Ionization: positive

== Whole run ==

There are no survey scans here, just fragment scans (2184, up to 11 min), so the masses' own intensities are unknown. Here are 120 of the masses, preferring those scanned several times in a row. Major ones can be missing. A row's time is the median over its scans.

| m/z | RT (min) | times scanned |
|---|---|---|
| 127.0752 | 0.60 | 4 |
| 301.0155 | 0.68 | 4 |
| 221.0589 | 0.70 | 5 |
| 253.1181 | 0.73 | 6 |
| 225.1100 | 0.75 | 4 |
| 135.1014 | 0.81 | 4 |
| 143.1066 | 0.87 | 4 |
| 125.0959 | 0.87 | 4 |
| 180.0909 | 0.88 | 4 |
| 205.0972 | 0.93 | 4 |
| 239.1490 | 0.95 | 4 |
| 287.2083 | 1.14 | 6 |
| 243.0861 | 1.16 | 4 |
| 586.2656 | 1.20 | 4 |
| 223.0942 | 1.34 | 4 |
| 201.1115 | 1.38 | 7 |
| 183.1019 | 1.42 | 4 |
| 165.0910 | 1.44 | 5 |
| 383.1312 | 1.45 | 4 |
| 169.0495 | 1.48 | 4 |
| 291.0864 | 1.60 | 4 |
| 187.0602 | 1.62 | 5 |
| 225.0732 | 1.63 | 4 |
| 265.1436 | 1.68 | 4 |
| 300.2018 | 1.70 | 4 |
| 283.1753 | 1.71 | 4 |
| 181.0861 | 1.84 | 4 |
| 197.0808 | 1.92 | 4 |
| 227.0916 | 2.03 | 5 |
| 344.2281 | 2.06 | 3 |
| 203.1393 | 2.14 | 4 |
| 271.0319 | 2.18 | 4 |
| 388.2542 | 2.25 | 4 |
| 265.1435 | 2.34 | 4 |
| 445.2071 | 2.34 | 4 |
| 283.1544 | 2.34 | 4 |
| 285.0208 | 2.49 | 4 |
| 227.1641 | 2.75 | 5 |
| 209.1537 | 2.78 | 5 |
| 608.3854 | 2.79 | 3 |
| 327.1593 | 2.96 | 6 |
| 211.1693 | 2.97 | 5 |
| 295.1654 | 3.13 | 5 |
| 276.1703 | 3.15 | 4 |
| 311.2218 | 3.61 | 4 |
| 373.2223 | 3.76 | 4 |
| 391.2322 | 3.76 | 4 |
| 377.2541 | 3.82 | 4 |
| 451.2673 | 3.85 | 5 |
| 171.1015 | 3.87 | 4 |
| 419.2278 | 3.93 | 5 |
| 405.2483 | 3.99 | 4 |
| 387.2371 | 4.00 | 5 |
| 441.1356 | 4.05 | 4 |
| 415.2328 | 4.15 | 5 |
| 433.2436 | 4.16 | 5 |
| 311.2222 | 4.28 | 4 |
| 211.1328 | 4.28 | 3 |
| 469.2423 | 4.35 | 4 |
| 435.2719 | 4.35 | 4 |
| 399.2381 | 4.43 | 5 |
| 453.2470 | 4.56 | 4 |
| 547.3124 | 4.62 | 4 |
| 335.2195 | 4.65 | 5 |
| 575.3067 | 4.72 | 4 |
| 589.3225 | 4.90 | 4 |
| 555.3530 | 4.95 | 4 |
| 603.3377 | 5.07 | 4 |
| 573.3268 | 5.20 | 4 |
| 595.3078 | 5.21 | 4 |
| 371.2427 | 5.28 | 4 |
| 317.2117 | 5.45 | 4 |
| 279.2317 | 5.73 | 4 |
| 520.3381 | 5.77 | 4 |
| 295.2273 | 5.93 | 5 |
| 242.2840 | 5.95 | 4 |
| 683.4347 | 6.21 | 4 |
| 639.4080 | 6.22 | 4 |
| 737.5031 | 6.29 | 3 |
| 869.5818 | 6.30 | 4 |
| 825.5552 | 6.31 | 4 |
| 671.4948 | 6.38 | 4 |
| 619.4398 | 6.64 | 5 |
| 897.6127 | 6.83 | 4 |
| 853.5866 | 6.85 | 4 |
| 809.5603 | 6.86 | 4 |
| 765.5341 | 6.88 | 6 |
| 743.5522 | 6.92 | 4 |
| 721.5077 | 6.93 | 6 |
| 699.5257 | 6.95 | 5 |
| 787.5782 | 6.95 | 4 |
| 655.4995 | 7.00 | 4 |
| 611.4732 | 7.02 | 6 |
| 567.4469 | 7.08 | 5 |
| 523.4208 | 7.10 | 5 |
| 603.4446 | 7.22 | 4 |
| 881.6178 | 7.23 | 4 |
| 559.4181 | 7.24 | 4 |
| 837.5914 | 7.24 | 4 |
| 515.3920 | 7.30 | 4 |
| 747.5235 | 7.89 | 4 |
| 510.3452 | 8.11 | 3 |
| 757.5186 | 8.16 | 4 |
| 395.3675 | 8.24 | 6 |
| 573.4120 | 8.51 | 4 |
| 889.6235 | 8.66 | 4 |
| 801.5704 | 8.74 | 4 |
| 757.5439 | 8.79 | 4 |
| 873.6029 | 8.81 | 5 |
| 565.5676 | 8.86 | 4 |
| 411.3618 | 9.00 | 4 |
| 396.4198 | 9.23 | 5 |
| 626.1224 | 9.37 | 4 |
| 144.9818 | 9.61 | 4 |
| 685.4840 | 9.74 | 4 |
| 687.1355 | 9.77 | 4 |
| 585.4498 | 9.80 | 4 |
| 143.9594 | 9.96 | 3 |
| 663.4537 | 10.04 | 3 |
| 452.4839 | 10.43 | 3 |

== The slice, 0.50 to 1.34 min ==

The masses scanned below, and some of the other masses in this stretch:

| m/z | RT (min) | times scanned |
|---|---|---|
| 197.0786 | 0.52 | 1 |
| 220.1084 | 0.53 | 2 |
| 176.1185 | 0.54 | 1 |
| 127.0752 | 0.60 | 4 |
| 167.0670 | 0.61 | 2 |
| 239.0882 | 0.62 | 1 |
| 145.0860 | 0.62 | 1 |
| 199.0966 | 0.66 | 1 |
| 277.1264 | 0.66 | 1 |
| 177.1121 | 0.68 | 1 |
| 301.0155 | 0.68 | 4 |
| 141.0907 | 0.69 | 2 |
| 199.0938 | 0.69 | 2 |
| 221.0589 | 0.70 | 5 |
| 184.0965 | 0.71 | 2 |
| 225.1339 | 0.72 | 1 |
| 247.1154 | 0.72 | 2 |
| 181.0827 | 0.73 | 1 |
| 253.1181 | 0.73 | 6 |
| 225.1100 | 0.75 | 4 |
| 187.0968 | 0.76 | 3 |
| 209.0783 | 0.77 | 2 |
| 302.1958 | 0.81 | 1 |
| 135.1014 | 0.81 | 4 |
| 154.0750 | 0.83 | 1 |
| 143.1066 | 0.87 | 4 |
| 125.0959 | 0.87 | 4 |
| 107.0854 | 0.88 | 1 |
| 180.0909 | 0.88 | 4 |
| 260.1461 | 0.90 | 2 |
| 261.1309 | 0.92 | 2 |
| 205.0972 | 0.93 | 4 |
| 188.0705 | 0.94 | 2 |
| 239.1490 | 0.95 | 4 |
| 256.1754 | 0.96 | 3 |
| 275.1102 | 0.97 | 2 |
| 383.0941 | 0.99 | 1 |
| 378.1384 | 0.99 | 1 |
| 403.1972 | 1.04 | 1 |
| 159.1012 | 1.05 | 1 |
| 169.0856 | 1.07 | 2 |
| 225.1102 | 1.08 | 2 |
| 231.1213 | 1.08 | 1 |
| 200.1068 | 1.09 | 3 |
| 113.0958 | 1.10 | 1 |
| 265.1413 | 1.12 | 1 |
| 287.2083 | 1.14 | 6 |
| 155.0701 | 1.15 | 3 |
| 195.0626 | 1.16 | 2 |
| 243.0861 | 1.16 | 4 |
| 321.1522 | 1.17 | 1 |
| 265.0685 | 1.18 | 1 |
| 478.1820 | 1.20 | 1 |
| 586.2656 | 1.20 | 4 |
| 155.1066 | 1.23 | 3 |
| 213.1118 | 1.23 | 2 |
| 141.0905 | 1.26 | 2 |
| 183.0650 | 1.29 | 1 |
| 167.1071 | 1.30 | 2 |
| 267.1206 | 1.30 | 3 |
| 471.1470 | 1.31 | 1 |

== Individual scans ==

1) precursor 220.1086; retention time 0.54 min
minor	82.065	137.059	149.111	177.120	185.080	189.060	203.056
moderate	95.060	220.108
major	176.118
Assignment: Tentative formulas, best first: C11H14N3O2+ 0.12. Mass differences fit CO2 to 176.118. By mass alone: 95.060 C5H7N2+, 82.065 C5H8N+.

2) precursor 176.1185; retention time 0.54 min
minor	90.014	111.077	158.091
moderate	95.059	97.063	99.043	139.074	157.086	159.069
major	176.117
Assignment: Unassigned.

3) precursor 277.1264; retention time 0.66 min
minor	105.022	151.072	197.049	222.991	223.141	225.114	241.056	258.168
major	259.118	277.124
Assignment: Unknown.

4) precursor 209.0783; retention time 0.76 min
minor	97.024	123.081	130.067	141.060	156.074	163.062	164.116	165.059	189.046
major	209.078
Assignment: Composition C9H14NaO4+; not identified further. This ion alone may not settle the call.

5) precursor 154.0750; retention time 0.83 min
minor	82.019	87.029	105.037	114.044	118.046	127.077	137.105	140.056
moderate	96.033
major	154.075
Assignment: No confident match or formula.

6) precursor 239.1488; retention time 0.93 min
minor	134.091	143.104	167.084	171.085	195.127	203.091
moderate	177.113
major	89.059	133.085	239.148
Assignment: Tentatively pentaethylene glycol, OCCOCCOCCOCCOCCO or a related isomer (C10H22O6, [M+H]+). Estimated probability 0.58.
Structure candidates for C10H22O6 [M+H]+, most likely first: 43% pentaethylene glycol, OCCOCCOCCOCCOCCO; 57% not listed
Peak assignments: 89.059 = C4H9O2+ loss of C6H14O4; 133.085 = C6H13O3+ loss of C4H10O3; 177.113 = C8H17O4+ loss of C2H6O2; 239.148 = C10H23O6+ (precursor)

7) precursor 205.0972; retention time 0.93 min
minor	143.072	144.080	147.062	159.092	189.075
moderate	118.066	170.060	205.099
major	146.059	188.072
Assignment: Composition C11H13N2O2+; not identified further. A better scan would help confirm this.

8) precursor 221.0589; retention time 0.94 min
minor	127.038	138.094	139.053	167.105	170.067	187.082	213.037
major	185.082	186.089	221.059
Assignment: C10H10ClN4+; most likely C10H9ClN4 as [M+H]+. No structure assigned. A better scan would help confirm this. Estimated probability 0.91.
Structure candidates for C10H9ClN4 [M+H]+, most likely first: 26% 4-N-(6-chloropyridazin-3-yl)benzene-1,4-diamine, Nc1ccc(Nc2ccc(Cl)nn2)cc1; 4% 4-N-(5-chloropyrimidin-2-yl)benzene-1,4-diamine, Nc1ccc(Nc2ncc(Cl)cn2)cc1; 3% Nc1ccc(Nc2nccc(Cl)n2)cc1 (in silico); 67% not listed
Peak assignments: 185.082 = C10H9N4+ loss of HCl; 186.089 = C10H10N4+•; 221.059 = C10H10ClN4+ (precursor)

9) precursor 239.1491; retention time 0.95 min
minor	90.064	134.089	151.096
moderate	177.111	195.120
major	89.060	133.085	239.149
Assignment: Likely pentaethylene glycol, OCCOCCOCCOCCOCCO (C10H22O6, [M+H]+). Estimated probability 0.83. Likely class: Organooxygen compounds. A better scan would help confirm this.
Structure candidates for C10H22O6 [M+H]+, most likely first: 83% pentaethylene glycol, OCCOCCOCCOCCOCCO; 17% not listed
Peak assignments: 89.060 = C4H9O2+ (*CCOCCO); 133.085 = C6H13O3+ (*CCOCCOCCO); 151.096 = C6H15O4+ (*OCCOCCOCCO); 177.111 = C8H17O4+ (*CCOCCOCCOCCO); 239.149 = C10H23O6+ (precursor)

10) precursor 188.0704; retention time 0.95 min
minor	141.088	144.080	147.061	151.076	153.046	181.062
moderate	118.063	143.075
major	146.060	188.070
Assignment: Composition C11H10NO2+; not identified further.

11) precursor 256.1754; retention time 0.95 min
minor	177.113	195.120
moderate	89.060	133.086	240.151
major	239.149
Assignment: Comes out with scan 9, and together they fit one molecule, C10H22O6, as [M+H]+ there and [M+NH4]+ here. Likely pentaethylene glycol, OCCOCCOCCOCCOCCO (C10H22O6, [M+NH4]+). Estimated probability 0.89. Likely class: Organooxygen compounds.
Structure candidates for C10H22O6 [M+NH4]+, most likely first: 89% pentaethylene glycol, OCCOCCOCCOCCOCCO; 11% not listed
Peak assignments: 89.060 = C4H9O2+ (*CCOCCO); 133.086 = C6H13O3+ (*CCOCCOCCO); 239.149 = C10H23O6+ loss of NH3

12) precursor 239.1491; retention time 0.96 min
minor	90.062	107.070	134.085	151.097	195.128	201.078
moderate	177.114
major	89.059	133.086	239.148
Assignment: Likely pentaethylene glycol, OCCOCCOCCOCCOCCO (C10H22O6, [M+H]+). Estimated probability 0.88. Likely class: Organooxygen compounds.
Structure candidates for C10H22O6 [M+H]+, most likely first: 88% pentaethylene glycol, OCCOCCOCCOCCOCCO; 12% not listed
Peak assignments: 89.059 = C4H9O2+ (*CCOCCO); 107.070 = C4H11O3+ (*OCCOCCO); 133.086 = C6H13O3+ (*CCOCCOCCO); 151.097 = C6H15O4+ (*OCCOCCOCCO); 239.148 = C10H23O6+ (precursor)

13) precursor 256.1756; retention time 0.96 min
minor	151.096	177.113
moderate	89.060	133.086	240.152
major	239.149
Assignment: Appears at about the same time as scan 9, and the two masses fit one molecule, C10H22O6, as [M+H]+ there and [M+NH4]+ here. Likely pentaethylene glycol, OCCOCCOCCOCCOCCO (C10H22O6, [M+NH4]+). Estimated probability 0.89. Likely class: Organooxygen compounds.
Structure candidates for C10H22O6 [M+NH4]+, most likely first: 89% pentaethylene glycol, OCCOCCOCCOCCOCCO; 11% not listed
Peak assignments: 89.060 = C4H9O2+ (*CCOCCO); 133.086 = C6H13O3+ (*CCOCCOCCO); 239.149 = C10H23O6+ loss of NH3

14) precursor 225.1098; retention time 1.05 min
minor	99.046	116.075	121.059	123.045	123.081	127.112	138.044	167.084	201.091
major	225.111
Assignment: Ion formula probably C10H18NaO4+.

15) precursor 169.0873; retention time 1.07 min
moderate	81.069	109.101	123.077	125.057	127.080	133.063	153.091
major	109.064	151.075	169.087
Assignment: By mass alone: 151.075 C9H11O2+, 109.101 C8H13+, 109.064 C7H9O+.

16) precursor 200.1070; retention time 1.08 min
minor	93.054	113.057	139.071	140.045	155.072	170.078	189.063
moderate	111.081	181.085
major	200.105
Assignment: C13H14NO+; most likely C13H13NO as [M+H]+. No structure assigned.

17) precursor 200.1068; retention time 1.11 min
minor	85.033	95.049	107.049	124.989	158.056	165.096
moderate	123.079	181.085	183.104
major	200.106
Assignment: C13H14NO+; most likely C13H13NO as [M+H]+. No structure assigned.

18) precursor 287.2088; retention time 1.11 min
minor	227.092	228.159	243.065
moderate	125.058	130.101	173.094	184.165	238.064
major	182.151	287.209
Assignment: No annotation.

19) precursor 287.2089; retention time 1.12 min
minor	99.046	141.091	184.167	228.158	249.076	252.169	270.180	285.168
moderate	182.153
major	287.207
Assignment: Unknown.

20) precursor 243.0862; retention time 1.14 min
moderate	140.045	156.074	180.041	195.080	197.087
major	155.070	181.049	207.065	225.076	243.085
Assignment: C11H15O6+; most likely C11H14O6 as [M+H]+. No structure assigned. Estimated probability 0.72.
Structure candidates for C11H14O6 [M+H]+, most likely first: 19% COc1cc(C(=O)C(O)CO)cc(CO)c1O; 7% 2,3-dihydroxy-1-(4-hydroxy-3,5-dimethoxyphenyl)propan-1-one, COc1cc(C(=O)C(O)CO)cc(OC)c1O; 6% syringylglycerol, COc1cc(C(=O)OCCO)cc(OC)c1O; 68% not listed
Peak assignments: 155.070 = C8H11O3+ loss of C3H4O3; 180.041 = C9H8O4+•; 181.049 = C9H9O4+ loss of C2H6O2; 207.065 = C11H11O4+ loss of 2 H2O; 225.076 = C11H13O5+ loss of H2O; 243.085 = C11H15O6+ (precursor)

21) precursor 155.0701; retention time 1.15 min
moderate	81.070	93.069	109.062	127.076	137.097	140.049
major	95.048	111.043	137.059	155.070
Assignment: Composition C8H11O3+; not identified further. May be an in-source fragment. Estimated probability 0.94.
Peak assignments: 81.070 = C6H9+ loss of C2H2O3; 93.069 = C7H9+ loss of CH2O3; 111.043 = C6H7O2+ loss of C2H4O; 127.076 = C7H11O2+ loss of CO; 137.059 = C8H9O2+ loss of H2O; 155.070 = C8H11O3+ (precursor)

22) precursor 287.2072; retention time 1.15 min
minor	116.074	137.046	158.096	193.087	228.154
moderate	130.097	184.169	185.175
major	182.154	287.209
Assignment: By mass alone: 130.097 C5H12N3O+.

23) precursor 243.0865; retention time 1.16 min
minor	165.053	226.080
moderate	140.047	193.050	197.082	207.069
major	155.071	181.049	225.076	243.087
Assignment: Composition C11H15O6+; not identified further. A better scan would help confirm this. Estimated probability 0.96.
Structure candidates for C11H14O6 [M+H]+, most likely first: 19% 2,3-dihydroxy-1-(4-hydroxy-3,5-dimethoxyphenyl)propan-1-one, COc1cc(C(=O)C(O)CO)cc(OC)c1O; 4% COCC1(O)C(=O)CCC12CC(=O)C(O)=C2O; 77% not listed
Peak assignments: 140.047 = C7H8O3+•; 155.071 = C8H11O3+ loss of C3H4O3; 181.049 = C9H9O4+ loss of C2H6O2; 193.050 = C10H9O4+; 225.076 = C11H13O5+ loss of H2O; 243.087 = C11H15O6+ (precursor)

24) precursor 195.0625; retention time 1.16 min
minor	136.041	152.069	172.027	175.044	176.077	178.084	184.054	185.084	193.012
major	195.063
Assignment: Ion formula probably C8H12NaO4+. A better scan would help confirm this.

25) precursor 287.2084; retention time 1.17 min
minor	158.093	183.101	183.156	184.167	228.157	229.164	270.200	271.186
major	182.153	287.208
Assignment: By mass alone: 158.093 C6H12N3O2+.

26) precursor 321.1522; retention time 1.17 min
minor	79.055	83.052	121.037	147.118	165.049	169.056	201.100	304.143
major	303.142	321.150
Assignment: Mass differences fit H2O to 303.142.

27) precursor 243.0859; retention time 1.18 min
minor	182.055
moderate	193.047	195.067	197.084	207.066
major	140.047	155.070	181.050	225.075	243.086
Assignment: Composition C11H15O6+; not identified further. A better scan would help confirm this. Estimated probability 0.97.
Structure candidates for C11H14O6 [M+H]+, most likely first: 25% 2,3-dihydroxy-1-(4-hydroxy-3,5-dimethoxyphenyl)propan-1-one, COc1cc(C(=O)C(O)CO)cc(OC)c1O; 6% syringylglycerol, COc1cc(C(=O)OCCO)cc(OC)c1O; 5% 3,3-dihydroxy-1-(4-hydroxy-3,5-dimethoxyphenyl)propan-1-one, COc1cc(C(=O)CC(O)O)cc(OC)c1O; 64% not listed
Peak assignments: 140.047 = C7H8O3+•; 155.070 = C8H11O3+ loss of C3H4O3; 207.066 = C11H11O4+ loss of 2 H2O; 225.075 = C11H13O5+ loss of H2O; 243.086 = C11H15O6+ (precursor)

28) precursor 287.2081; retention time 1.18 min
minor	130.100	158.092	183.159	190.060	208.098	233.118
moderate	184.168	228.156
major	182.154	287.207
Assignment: By mass alone: 158.092 C6H12N3O2+.

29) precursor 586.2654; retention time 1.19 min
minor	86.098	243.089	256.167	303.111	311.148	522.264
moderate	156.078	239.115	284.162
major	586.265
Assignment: Unassigned.

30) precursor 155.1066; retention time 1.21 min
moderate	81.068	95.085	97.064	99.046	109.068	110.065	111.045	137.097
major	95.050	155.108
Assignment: Composition C9H15O2+; not identified further.

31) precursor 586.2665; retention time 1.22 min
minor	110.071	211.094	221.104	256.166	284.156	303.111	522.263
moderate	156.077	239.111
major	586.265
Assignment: By mass alone: 110.071 C5H8N3+.

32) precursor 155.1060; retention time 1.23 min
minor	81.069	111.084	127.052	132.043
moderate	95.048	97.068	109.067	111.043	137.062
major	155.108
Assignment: No confident match or formula.

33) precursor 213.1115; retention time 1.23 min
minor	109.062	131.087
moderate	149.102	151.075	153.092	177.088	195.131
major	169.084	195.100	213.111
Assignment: Composition C11H17O4+; not identified further. A better scan would help confirm this. Estimated probability 0.96.
Structure candidates for C11H16O4 [M+H]+, most likely first: 13% Germicidin O, Cc1c(C(C)C(C)O)oc(=O)c(C)c1O; 7% Felinone A, CC1CC2=C(CO1)C(=O)C(C)(O)C(O)C2; 7% COc1cc(C(C)C(C)O)oc(=O)c1C; 4% 3,7,10-trioxadispiro[4.0.46.45]tetradecan-4-one, O=C1OCCC12CCCCC21OCCO1; 69% not listed
Peak assignments: 151.075 = C9H11O2+ loss of C2H6O2; 153.092 = C9H13O2+ loss of C2H4O2; 195.100 = C11H15O3+ loss of H2O; 213.111 = C11H17O4+ (precursor)

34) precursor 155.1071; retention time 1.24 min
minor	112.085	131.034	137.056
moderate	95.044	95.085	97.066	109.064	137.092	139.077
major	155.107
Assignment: Composition C9H15O2+; not identified further.

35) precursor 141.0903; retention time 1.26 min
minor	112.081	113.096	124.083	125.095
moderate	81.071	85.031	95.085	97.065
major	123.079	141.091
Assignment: Mass differences fit H2O to 123.079, CO to 113.096, CH2O2 to 95.085. By mass alone: 113.096 C7H13O+, 97.065 C6H9O+, 95.085 C7H11+.

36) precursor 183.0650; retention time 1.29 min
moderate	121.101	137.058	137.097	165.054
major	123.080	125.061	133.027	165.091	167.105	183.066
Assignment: C9H11O4+; most likely C9H10O4 as [M+H]+. No structure assigned.

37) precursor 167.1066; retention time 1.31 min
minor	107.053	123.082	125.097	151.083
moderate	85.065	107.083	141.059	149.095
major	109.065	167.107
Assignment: C10H15O2+; most likely C10H14O2 as [M+H]+. No structure assigned. Estimated probability 0.84.
Structure candidates for C10H14O2 [M+H]+, most likely first: 14% 3-methyl-2-(3-oxobutyl)cyclopent-2-en-1-one, CC(=O)CCC1=C(C)CCC1=O; 9% Hamavellone A, CC(=O)C=CC1C(C)C1C(C)=O; 7% deca-7,9-diene-2,4-dione, C=CC=CCCC(=O)CC(C)=O; 70% not listed
Peak assignments: 85.065 = C5H9O+ loss of C5H6O; 109.065 = C7H9O+ loss of C3H6O; 149.095 = C10H13O+ loss of H2O; 167.107 = C10H15O2+ (precursor)

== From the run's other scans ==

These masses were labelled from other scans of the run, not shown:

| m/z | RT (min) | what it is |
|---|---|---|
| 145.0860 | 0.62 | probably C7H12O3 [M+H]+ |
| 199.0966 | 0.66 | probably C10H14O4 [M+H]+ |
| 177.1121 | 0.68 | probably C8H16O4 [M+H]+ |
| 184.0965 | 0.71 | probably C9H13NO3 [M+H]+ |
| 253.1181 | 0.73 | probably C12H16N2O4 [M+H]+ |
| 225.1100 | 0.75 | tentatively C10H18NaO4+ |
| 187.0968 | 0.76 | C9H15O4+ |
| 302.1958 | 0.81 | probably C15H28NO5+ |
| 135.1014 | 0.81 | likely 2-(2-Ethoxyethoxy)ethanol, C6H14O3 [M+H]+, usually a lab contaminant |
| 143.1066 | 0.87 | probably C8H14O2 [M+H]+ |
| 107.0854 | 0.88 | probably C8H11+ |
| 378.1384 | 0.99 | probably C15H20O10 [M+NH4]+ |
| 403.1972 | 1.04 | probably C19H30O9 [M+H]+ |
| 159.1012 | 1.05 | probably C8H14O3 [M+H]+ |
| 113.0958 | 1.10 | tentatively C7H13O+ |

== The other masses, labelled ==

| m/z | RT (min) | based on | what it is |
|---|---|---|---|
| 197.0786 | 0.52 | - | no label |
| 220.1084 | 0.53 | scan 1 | no label |
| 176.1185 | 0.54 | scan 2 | no label |
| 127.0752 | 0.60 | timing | probably [M+H-H2O]+ of the molecule that gives 145.0860 (C7H12O3) |
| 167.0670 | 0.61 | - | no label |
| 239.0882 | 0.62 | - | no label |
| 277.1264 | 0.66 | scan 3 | no label |
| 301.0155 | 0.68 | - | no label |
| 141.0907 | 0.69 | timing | probably [M+H-2H2O]+ of the molecule that gives 177.1121 (C8H16O4) |
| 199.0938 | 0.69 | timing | probably [M+Na]+ of the molecule that gives 177.1121 (C8H16O4) |
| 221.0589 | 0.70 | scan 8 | probably C10H9ClN4 [M+H]+ |
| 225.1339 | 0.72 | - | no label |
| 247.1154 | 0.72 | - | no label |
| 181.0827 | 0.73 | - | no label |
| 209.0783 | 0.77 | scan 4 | probably C9H14NaO4+ |
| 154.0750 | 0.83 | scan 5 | no label |
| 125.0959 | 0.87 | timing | probably [M+H-H2O]+ of the molecule that gives 143.1066 (C8H14O2) |
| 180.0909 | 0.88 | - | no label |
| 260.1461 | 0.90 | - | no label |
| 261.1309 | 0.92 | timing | probably [M+Na]+ of the molecule that gives 239.1490 (likely pentaethylene glycol), usually a lab contaminant |
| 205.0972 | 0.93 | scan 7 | probably C11H13N2O2+ |
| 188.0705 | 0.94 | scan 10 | probably C11H10NO2+ |
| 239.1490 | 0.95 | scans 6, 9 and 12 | likely pentaethylene glycol, C10H22O6 [M+H]+, usually a lab contaminant |
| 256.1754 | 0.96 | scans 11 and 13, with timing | probably [M+NH4]+ of the molecule that gives 239.1490 (likely pentaethylene glycol), usually a lab contaminant |
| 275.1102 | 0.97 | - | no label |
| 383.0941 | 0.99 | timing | probably [M+Na]+ of the molecule that gives 378.1384 (C15H20O10) |
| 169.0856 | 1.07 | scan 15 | no label |
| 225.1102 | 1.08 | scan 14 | tentatively C10H18NaO4+ |
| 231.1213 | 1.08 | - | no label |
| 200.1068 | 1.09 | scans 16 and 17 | probably C13H13NO [M+H]+ |
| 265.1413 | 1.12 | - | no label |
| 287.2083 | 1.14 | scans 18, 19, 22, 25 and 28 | no label |
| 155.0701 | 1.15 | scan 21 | probably C8H11O3+ |
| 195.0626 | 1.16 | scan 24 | tentatively C8H12NaO4+ |
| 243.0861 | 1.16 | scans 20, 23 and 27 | probably C11H14O6 [M+H]+ |
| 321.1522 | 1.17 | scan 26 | no label |
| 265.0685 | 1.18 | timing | probably [M+Na]+ of the molecule that gives 243.0861 (C11H14O6) |
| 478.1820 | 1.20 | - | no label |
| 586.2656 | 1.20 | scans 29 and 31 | no label |
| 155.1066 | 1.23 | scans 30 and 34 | probably C9H15O2+ |
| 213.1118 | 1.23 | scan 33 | probably C11H17O4+ |
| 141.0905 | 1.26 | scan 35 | no label |
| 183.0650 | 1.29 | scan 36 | probably C9H10O4 [M+H]+ |
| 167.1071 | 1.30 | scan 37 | probably C10H14O2 [M+H]+ |
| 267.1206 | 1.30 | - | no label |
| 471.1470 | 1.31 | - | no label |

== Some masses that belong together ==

- At 0.62 min, 2 masses probably come from one molecule, C7H12O3: 145.0860 [M+H]+ and 127.0752 [M+H-H2O]+.
- At 0.68 min, 3 masses probably come from one molecule, C8H16O4: 177.1121 [M+H]+, 199.0938 [M+Na]+ and 141.0907 [M+H-2H2O]+.
- At 0.87 min, 2 masses probably come from one molecule, C8H14O2: 143.1066 [M+H]+ and 125.0959 [M+H-H2O]+.
- At 0.95 min, 3 masses probably come from one molecule, likely pentaethylene glycol (C10H22O6), usually a lab contaminant: 239.1490 [M+H]+, 261.1309 [M+Na]+ and 256.1754 [M+NH4]+.
- At 0.99 min, 2 masses probably come from one molecule, C15H20O10: 378.1384 [M+NH4]+ and 383.0941 [M+Na]+.
- At 1.16 min, 2 masses probably come from one molecule, C11H14O6: 243.0861 [M+H]+ and 265.0685 [M+Na]+.